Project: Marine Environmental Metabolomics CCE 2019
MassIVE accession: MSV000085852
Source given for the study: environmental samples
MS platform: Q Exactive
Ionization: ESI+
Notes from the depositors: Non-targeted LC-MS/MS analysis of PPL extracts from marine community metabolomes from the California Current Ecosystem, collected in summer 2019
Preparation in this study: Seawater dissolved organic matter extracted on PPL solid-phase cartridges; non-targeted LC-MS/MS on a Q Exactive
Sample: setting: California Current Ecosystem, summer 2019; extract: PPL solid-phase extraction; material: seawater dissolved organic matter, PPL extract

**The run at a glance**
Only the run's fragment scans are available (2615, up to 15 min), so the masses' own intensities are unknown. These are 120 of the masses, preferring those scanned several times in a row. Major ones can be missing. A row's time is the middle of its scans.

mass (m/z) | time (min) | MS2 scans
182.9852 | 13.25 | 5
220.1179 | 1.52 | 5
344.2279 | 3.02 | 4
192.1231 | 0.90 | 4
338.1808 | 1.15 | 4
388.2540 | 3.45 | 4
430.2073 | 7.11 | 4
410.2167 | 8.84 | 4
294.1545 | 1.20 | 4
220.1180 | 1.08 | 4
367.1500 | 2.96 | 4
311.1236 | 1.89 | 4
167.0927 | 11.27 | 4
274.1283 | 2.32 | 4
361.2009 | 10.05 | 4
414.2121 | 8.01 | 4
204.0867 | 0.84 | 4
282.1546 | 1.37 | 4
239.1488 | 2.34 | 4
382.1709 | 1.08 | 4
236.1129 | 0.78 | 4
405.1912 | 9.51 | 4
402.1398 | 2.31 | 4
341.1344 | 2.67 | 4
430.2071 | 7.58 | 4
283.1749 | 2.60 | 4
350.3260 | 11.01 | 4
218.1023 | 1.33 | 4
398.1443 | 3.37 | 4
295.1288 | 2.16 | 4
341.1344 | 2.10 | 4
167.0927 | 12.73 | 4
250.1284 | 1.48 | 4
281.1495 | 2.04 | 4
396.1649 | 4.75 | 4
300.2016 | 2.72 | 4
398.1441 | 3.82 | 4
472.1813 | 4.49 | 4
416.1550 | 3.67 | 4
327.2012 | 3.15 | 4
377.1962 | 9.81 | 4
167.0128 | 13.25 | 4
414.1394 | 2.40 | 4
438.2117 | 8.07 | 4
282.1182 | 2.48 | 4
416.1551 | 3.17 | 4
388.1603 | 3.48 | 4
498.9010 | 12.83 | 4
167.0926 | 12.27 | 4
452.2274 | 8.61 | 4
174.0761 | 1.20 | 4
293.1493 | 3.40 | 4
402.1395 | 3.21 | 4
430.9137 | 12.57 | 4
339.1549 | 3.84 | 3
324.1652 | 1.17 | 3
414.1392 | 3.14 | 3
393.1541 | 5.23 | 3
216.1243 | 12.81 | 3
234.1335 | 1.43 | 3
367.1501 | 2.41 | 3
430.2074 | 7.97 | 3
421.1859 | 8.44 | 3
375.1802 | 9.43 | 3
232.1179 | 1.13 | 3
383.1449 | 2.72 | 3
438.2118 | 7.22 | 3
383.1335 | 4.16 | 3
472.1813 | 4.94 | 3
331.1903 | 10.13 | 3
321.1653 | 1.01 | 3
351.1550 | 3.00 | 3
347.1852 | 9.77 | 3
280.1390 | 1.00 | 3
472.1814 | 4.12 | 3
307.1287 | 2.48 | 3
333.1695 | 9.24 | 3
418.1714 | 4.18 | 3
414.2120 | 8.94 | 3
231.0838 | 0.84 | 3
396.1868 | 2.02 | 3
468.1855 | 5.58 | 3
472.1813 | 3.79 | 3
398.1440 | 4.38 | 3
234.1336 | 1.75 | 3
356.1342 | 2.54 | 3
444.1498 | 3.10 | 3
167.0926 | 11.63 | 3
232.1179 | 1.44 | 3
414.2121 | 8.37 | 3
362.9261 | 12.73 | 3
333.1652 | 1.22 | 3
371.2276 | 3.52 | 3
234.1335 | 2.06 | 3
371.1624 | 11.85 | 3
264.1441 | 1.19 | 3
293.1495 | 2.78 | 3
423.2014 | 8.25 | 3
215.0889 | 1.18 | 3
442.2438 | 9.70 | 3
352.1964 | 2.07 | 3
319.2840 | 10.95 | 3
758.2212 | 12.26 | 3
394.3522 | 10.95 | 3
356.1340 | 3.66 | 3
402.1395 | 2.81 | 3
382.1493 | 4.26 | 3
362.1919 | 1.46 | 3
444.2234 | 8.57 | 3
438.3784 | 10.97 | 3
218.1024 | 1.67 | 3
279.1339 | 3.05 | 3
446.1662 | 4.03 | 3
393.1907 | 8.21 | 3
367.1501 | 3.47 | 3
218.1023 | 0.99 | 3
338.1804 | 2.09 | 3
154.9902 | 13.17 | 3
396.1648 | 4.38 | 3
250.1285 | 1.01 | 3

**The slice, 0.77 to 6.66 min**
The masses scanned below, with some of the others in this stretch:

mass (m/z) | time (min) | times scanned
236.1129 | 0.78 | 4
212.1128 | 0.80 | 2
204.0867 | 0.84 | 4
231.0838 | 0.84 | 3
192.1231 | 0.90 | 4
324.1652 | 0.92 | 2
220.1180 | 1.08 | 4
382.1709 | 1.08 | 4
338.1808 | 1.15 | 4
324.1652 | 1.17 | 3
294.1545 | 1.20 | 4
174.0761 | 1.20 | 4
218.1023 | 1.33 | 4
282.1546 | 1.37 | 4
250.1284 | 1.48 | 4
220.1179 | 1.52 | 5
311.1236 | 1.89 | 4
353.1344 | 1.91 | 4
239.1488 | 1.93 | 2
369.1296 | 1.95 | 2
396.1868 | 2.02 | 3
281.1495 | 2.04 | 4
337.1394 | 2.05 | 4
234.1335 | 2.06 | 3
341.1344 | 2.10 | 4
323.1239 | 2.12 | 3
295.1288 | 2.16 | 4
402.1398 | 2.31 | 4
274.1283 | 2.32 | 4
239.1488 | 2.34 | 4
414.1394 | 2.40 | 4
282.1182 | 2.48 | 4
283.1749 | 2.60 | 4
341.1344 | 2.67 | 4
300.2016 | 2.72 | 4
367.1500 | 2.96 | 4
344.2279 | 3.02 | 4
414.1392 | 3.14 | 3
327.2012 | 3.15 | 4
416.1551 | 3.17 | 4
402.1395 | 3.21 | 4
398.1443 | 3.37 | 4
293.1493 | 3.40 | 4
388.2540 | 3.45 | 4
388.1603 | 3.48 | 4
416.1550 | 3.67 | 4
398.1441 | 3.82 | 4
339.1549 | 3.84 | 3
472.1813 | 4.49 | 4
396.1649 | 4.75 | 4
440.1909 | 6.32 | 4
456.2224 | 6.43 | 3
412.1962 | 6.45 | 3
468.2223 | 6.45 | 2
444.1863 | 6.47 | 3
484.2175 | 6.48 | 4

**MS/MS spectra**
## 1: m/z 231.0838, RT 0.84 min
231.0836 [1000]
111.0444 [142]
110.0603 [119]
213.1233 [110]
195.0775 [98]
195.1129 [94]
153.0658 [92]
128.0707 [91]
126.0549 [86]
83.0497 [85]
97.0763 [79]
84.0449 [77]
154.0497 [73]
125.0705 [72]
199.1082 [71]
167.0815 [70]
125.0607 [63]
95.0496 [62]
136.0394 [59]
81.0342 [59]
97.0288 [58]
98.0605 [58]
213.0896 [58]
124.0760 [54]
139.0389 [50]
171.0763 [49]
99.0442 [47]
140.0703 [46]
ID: Ion formula C8H16NaO6+; adduct and structure open. A better scan would help confirm this.

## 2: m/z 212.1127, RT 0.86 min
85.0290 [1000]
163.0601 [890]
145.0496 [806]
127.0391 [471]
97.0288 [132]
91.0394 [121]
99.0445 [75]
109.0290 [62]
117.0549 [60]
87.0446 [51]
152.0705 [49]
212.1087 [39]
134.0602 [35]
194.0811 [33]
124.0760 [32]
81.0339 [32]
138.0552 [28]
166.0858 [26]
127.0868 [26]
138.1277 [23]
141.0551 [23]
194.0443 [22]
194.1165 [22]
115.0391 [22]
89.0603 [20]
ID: Tentatively Methyl beta-galactoside, COC1OC(CO)C(O)C(O)C1O or a related isomer (C7H14O6, [M+NH4]+). Confidence 0.50.
Peak formulas, by exact mass: 85.0290 C4H5O2+; 87.0446 C4H7O2+; 91.0394 C3H7O3+; 97.0288 C5H5O2+; 99.0445 C5H7O2+; 109.0290 C6H5O2+; 117.0549 C5H9O3+; 127.0391 C6H7O3+; 145.0496 C6H9O4+; 163.0601 C6H11O5+

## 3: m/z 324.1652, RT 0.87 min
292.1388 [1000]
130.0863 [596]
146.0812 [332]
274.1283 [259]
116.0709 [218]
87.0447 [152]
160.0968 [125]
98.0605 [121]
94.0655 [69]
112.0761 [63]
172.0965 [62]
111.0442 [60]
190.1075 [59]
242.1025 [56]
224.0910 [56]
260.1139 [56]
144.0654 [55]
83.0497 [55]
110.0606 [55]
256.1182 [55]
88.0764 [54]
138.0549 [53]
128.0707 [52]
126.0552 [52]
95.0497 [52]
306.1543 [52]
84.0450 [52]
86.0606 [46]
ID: Ion C13H26NO8+, likely [M+H]+ of C13H25NO8; structure open. Confidence 0.96.
Peak formulas, by exact mass: 83.0497 C5H7O+; 84.0450 C4H6NO+; 86.0606 C4H8NO+; 87.0447 C4H7O2+; 88.0764 C4H10NO+; 94.0655 C6H8N+; 95.0497 C6H7O+; 98.0605 C5H8NO+; 110.0606 C6H8NO+; 111.0442 C6H7O2+; 112.0761 C6H10NO+; 116.0709 C5H10NO2+; 126.0552 C6H8NO2+; 128.0707 C6H10NO2+; 130.0863 C6H12NO2+; 138.0549 C7H8NO2+; 144.0654 C6H10NO3+; 146.0812 C6H12NO3+; 160.0968 C7H14NO3+; 172.0965 C8H14NO3+; 190.1075 C8H16NO4+; 242.1025 C11H16NO5+; 256.1182 C12H18NO5+; 260.1139 C11H18NO6+

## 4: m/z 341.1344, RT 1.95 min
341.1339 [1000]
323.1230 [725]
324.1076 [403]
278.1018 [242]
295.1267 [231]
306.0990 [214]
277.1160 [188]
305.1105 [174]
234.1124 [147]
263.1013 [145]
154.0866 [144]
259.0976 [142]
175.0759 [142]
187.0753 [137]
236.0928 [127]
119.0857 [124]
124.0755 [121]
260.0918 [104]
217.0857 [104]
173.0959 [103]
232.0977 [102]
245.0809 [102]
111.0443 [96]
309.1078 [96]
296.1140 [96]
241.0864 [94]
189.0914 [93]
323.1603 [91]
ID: Ion formula C15H21N2O7+; adduct and structure open. Confidence 0.99.
Peak formulas, by exact mass: 111.0443 C6H7O2+; 119.0857 C9H11+; 124.0755 C7H10NO+; 154.0866 C8H12NO2+; 173.0959 C12H13O+; 175.0759 C11H11O2+; 187.0753 C12H11O2+; 189.0914 C12H13O2+; 217.0857 C13H13O3+; 232.0977 C13H14NO3+; 234.1124 C13H16NO3+; 236.0928 C12H14NO4+; 245.0809 C14H13O4+; 260.0918 C14H14NO4+; 296.1140 C14H18NO6+ (CH3NO lost); 306.0990 C15H16NO6+ (H2O + NH3 lost); 341.1339 C15H21N2O7+ precursor

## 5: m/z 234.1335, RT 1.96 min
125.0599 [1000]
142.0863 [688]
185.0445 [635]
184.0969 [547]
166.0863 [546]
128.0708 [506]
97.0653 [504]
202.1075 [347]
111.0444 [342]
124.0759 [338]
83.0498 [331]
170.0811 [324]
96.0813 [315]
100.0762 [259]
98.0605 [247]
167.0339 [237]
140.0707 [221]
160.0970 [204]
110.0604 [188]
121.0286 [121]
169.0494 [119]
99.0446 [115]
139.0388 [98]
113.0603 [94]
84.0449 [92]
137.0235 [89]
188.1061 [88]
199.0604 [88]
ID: Tentatively N-(4-hydroxy-2,5-dimethoxy-6-methyloxan-3-yl)acetamide, COC1OC(C)C(OC)C(O)C1NC(C)=O or a related isomer (C10H19NO5, [M+H]+). Confidence 0.50.
Peak formulas, by exact mass: 83.0498 C5H7O+; 84.0449 C4H6NO+; 96.0813 C6H10N+; 97.0653 C6H9O+; 98.0605 C5H8NO+; 99.0446 C5H7O2+; 100.0762 C5H10NO+; 110.0604 C6H8NO+; 111.0444 C6H7O2+; 113.0603 C6H9O2+; 121.0286 C7H5O2+; 124.0759 C7H10NO+; 125.0599 C7H9O2+; 128.0708 C6H10NO2+; 139.0388 C7H7O3+; 140.0707 C7H10NO2+; 142.0863 C7H12NO2+ (C3H8O3 lost); 160.0970 C7H14NO3+ (C3H6O2 lost); 166.0863 C9H12NO2+; 170.0811 C8H12NO3+; 184.0969 C9H14NO3+; 202.1075 C9H16NO4+ (CH4O lost)

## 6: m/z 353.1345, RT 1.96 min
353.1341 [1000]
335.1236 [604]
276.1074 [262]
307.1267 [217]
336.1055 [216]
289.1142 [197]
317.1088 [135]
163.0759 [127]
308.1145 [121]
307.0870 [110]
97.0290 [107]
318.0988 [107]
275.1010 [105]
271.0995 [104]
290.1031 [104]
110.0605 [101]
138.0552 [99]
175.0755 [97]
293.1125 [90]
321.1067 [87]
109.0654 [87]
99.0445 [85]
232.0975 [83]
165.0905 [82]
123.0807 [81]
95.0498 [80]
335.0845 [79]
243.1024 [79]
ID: Ion formula C16H21N2O7+; adduct and structure open. A better scan would help confirm this.

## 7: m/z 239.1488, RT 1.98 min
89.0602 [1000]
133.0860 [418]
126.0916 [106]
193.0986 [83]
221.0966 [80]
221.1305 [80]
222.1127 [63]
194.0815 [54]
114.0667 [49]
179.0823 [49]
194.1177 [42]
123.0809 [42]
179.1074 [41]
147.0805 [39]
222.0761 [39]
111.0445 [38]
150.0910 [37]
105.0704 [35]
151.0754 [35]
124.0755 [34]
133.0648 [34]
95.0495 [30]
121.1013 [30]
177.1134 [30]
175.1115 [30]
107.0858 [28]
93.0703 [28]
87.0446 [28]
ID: By mass alone: 133.0860 C6H13O3+, 126.0916 C7H12NO+, 89.0602 C4H9O2+.

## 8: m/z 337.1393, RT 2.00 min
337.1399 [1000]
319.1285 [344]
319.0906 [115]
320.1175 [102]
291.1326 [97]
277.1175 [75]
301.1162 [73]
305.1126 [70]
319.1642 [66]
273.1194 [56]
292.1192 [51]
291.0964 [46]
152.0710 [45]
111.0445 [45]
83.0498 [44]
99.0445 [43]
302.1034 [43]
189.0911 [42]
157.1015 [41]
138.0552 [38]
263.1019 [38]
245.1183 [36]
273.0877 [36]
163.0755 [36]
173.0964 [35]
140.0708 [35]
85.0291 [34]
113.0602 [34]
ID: Ion formula C16H21N2O6+; adduct and structure open. A better scan would help confirm this.

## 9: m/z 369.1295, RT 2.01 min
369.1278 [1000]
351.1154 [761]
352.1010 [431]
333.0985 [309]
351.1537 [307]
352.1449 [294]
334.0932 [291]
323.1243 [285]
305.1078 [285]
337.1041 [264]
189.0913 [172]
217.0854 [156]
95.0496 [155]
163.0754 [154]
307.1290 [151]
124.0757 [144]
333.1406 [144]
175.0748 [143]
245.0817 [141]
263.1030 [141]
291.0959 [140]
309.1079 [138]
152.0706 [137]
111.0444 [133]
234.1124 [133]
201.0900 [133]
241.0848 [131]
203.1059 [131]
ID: Neutral losses: CH4O to 337.1041, H2O + NH3 to 334.0932, CH2O2 to 323.1243. By mass alone: 152.0706 C8H10NO2+, 124.0757 C7H10NO+, 111.0444 C6H7O2+, 95.0496 C6H7O+.

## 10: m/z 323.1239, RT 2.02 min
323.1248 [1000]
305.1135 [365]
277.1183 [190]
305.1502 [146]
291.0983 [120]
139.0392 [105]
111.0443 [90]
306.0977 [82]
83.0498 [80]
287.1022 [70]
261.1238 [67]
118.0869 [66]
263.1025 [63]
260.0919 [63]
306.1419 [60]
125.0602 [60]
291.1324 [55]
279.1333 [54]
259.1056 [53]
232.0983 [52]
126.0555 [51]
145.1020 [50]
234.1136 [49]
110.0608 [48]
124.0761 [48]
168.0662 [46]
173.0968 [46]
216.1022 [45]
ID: Ion formula probably C15H19N2O6+. Confidence 0.83.
Peak formulas, by exact mass: 83.0498 C5H7O+; 110.0608 C6H8NO+; 111.0443 C6H7O2+; 118.0869 C5H12NO2+; 124.0761 C7H10NO+; 125.0602 C7H9O2+; 126.0555 C6H8NO2+; 139.0392 C7H7O3+; 145.1020 C11H13+; 168.0662 C8H10NO3+; 173.0968 C12H13O+; 216.1022 C13H14NO2+; 232.0983 C13H14NO3+ (C2H5NO3 lost); 234.1136 C13H16NO3+ (C2H3NO3 lost); 259.1056 C11H17NO6+•; 260.0919 C14H14NO4+ (CH5NO2 lost); 261.1238 C14H17N2O3+ (CH2O3 lost); 263.1025 C13H15N2O4+ (C2H4O2 lost); 277.1183 C14H17N2O4+ (CH2O2 lost); 291.0983 C14H15N2O5+ (CH4O lost); 305.1135 C15H17N2O5+ (H2O lost); 306.0977 C15H16NO6+ (NH3 lost); 323.1248 C15H19N2O6+ precursor

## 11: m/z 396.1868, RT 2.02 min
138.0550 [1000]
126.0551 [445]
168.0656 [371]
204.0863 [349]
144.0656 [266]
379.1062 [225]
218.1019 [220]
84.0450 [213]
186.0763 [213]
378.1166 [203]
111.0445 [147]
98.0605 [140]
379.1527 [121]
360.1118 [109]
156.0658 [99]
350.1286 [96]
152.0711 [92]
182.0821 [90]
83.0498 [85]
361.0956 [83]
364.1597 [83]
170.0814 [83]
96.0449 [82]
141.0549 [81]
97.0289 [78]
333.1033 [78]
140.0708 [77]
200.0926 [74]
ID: Tentatively COC1OC(C)C(OC2OC(CO)C(O)C(OC)C2NC(C)=O)C(O)C1O or a related isomer (C16H29NO10, [M+H]+). Confidence 0.50.
Peak formulas, by exact mass: 83.0498 C5H7O+; 84.0450 C4H6NO+; 96.0449 C5H6NO+; 97.0289 C5H5O2+; 98.0605 C5H8NO+; 111.0445 C6H7O2+; 126.0551 C6H8NO2+; 138.0550 C7H8NO2+; 140.0708 C7H10NO2+; 141.0549 C7H9O3+; 144.0656 C6H10NO3+; 152.0711 C8H10NO2+; 156.0658 C7H10NO3+; 168.0656 C8H10NO3+; 170.0814 C8H12NO3+; 182.0821 C9H12NO3+; 186.0763 C8H12NO4+; 200.0926 C9H14NO4+

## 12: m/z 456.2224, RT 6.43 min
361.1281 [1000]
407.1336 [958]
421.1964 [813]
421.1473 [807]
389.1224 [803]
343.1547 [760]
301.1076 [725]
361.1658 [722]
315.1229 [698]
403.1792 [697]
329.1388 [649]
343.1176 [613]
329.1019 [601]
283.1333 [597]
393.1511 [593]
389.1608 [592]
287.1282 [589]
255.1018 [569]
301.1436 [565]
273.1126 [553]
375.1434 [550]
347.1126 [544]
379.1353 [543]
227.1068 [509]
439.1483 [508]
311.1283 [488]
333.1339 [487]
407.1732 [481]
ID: Ion C22H34NO9+, likely [M+NH4]+ of C22H30O9; structure open. Much of the strong signal is not assigned to this ion.

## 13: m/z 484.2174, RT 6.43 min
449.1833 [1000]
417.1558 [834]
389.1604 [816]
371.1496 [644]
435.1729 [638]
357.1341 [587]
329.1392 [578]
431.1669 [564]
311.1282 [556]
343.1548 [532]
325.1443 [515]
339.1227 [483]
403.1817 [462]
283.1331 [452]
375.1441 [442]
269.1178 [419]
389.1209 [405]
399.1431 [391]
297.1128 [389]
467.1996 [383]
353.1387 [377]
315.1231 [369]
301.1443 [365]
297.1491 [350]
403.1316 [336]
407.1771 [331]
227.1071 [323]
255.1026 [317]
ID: Ion formula C23H34NO10+; adduct and structure open.

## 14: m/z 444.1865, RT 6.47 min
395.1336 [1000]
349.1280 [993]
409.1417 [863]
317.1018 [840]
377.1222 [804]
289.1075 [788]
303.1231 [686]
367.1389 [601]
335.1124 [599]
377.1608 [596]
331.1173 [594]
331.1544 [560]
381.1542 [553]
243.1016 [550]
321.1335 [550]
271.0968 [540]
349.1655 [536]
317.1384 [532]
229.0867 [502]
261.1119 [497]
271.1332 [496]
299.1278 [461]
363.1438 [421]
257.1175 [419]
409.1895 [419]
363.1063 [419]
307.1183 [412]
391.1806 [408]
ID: Ion C20H30NO10+, likely [M+NH4]+ of C20H26O10; structure open.

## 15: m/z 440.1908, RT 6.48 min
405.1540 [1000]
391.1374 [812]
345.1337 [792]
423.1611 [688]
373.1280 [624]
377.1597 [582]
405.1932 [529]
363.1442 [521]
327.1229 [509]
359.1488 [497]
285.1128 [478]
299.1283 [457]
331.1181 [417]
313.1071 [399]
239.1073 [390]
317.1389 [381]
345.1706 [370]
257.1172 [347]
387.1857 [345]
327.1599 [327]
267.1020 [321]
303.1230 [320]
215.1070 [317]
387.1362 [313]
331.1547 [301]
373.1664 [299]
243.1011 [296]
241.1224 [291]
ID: Ion C21H30NO9+, likely [M+NH4]+ of C21H26O9; structure open. Confidence 0.98.
Peak formulas, by exact mass: 215.1070 C14H15O2+; 239.1073 C16H15O2+; 241.1224 C16H17O2+; 257.1172 C16H17O3+; 299.1283 C18H19O4+; 303.1230 C17H19O5+; 313.1071 C18H17O5+; 317.1389 C18H21O5+; 327.1229 C19H19O5+; 327.1599 C20H23O4+; 331.1181 C18H19O6+; 331.1547 C19H23O5+; 345.1337 C19H21O6+; 345.1706 C20H25O5+ (CH5NO4 lost); 363.1442 C19H23O7+ (C2H7NO2 lost); 377.1597 C20H25O7+ (CH5NO2 lost)

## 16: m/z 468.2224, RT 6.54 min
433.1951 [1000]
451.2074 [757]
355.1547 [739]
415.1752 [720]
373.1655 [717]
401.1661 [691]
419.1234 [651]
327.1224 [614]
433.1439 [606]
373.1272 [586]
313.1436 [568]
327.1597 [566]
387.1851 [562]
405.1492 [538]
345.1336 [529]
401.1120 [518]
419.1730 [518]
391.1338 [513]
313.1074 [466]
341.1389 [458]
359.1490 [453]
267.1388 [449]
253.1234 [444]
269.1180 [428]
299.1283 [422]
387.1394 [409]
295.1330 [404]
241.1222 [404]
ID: Ion C23H34NO9+, likely [M+NH4]+ of C23H30O9; structure open. Much of the strong signal is not assigned to this ion.

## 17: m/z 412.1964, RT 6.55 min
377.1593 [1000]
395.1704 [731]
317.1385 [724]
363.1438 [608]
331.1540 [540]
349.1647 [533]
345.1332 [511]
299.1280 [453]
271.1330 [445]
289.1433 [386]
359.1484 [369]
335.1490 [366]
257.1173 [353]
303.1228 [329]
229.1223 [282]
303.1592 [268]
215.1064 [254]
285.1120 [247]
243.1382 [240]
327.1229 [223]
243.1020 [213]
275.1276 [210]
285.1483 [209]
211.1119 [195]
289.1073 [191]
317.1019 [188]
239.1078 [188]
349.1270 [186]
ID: Ion C20H30NO8+, likely [M+NH4]+ of C20H26O8; structure open. Confidence 0.97.
Peak formulas, by exact mass: 211.1119 C15H15O+; 215.1064 C14H15O2+; 229.1223 C15H17O2+; 243.1382 C16H19O2+; 271.1330 C17H19O3+; 299.1280 C18H19O4+; 303.1228 C17H19O5+; 303.1592 C18H23O4+; 317.1385 C18H21O5+; 327.1229 C19H19O5+; 331.1540 C19H23O5+; 335.1490 C18H23O6+ (C2H7NO2 lost); 345.1332 C19H21O6+; 349.1647 C19H25O6+ (CH5NO2 lost); 363.1438 C19H23O7+; 395.1704 C20H27O8+ (NH3 lost)

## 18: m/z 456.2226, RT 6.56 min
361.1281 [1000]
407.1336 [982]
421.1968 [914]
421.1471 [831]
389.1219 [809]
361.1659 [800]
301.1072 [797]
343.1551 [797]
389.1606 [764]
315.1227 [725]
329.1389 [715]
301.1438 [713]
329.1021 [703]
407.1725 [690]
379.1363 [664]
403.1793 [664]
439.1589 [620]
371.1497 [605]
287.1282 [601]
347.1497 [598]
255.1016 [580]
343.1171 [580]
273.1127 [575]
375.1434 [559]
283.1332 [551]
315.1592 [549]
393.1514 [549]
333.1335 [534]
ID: Ion C22H34NO9+, likely [M+NH4]+ of C22H30O9; structure open. Much of the strong signal is not assigned to this ion.

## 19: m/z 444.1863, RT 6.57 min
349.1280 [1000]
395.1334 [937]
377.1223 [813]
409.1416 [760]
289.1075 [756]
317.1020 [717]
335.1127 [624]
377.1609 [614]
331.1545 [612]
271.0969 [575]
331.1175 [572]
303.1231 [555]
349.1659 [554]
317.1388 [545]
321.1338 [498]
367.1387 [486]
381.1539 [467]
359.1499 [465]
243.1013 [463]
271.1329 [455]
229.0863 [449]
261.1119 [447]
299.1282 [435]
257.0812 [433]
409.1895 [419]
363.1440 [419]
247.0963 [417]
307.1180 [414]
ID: Ion C20H30NO10+, likely [M+NH4]+ of C20H26O10; structure open.

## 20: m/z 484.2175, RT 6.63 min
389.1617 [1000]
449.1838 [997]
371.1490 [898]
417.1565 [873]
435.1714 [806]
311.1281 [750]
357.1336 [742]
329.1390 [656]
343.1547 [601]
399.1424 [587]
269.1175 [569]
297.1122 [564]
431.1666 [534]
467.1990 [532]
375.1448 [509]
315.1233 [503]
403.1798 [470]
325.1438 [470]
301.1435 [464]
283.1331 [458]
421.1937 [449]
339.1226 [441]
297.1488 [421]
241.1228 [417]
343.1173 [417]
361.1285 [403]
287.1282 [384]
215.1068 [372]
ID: Ion C23H34NO10+, likely [M+NH4]+ of C23H30O10; structure open.

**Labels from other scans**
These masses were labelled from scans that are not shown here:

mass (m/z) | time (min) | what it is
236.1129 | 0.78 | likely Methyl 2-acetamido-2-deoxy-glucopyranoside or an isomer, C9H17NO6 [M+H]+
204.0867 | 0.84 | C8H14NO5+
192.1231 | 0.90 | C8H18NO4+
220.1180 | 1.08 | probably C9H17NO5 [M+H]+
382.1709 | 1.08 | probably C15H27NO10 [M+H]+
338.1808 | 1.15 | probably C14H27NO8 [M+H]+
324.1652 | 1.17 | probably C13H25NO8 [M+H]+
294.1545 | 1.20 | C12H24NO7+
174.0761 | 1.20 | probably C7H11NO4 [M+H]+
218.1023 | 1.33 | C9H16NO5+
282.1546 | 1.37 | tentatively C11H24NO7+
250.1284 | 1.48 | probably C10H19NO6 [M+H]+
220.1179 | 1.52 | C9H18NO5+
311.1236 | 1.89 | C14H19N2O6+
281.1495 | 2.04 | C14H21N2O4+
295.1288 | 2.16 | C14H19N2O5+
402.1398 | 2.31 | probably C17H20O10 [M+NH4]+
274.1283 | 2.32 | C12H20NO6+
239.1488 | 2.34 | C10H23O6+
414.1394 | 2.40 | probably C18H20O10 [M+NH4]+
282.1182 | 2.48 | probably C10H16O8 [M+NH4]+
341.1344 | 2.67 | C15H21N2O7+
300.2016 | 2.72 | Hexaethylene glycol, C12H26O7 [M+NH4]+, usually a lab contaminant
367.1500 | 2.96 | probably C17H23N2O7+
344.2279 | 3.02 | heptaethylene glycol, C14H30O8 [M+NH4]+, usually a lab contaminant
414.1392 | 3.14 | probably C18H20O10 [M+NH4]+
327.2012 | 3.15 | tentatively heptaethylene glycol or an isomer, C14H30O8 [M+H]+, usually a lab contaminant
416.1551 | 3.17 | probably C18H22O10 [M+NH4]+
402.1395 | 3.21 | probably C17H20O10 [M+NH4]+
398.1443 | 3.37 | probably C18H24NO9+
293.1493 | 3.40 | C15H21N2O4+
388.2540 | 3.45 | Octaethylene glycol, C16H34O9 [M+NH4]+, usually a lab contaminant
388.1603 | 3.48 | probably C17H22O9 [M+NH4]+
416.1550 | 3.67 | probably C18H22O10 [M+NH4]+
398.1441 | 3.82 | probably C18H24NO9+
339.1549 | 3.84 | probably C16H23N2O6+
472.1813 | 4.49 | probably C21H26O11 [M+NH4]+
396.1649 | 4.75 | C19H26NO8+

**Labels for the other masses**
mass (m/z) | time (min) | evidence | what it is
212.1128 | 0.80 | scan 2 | tentatively Methyl beta-galactoside or an isomer, C7H14O6 [M+NH4]+
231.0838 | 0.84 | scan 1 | probably C8H16NaO6+
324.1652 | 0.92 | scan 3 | probably C13H25NO8 [M+H]+
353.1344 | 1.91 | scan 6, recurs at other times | probably C16H21N2O7+ (perhaps background, or a peak's tail)
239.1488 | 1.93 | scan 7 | unknown
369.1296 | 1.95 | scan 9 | unknown
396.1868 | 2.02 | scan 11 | tentatively COC1OC(C)C(OC2OC(CO)C(O)C(OC)C2NC(C)=O)C(O)C1O or an isomer, C16H29NO10 [M+H]+
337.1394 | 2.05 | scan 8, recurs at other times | probably C16H21N2O6+ (perhaps background, or a peak's tail)
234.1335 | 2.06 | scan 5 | tentatively N-(4-hydroxy-2,5-dimethoxy-6-methyloxan-3-yl)acetamide or an isomer, C10H19NO5 [M+H]+
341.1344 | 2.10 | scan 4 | C15H21N2O7+
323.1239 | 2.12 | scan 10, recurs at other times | tentatively C15H19N2O6+ (perhaps background, or a peak's tail)
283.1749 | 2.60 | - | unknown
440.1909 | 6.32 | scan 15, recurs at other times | probably C21H26O9 [M+NH4]+ (perhaps background, or a peak's tail)
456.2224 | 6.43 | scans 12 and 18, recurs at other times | probably C22H30O9 [M+NH4]+ (the spectrum may be mixed) (perhaps background, or a peak's tail)
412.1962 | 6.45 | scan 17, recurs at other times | probably C20H26O8 [M+NH4]+ (perhaps background, or a peak's tail)
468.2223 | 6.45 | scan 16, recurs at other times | probably C23H30O9 [M+NH4]+ (the spectrum may be mixed) (perhaps background, or a peak's tail)
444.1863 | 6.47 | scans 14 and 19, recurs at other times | probably C20H26O10 [M+NH4]+ (perhaps background, or a peak's tail)
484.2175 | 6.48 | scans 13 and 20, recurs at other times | probably C23H30O10 [M+NH4]+ (perhaps background, or a peak's tail)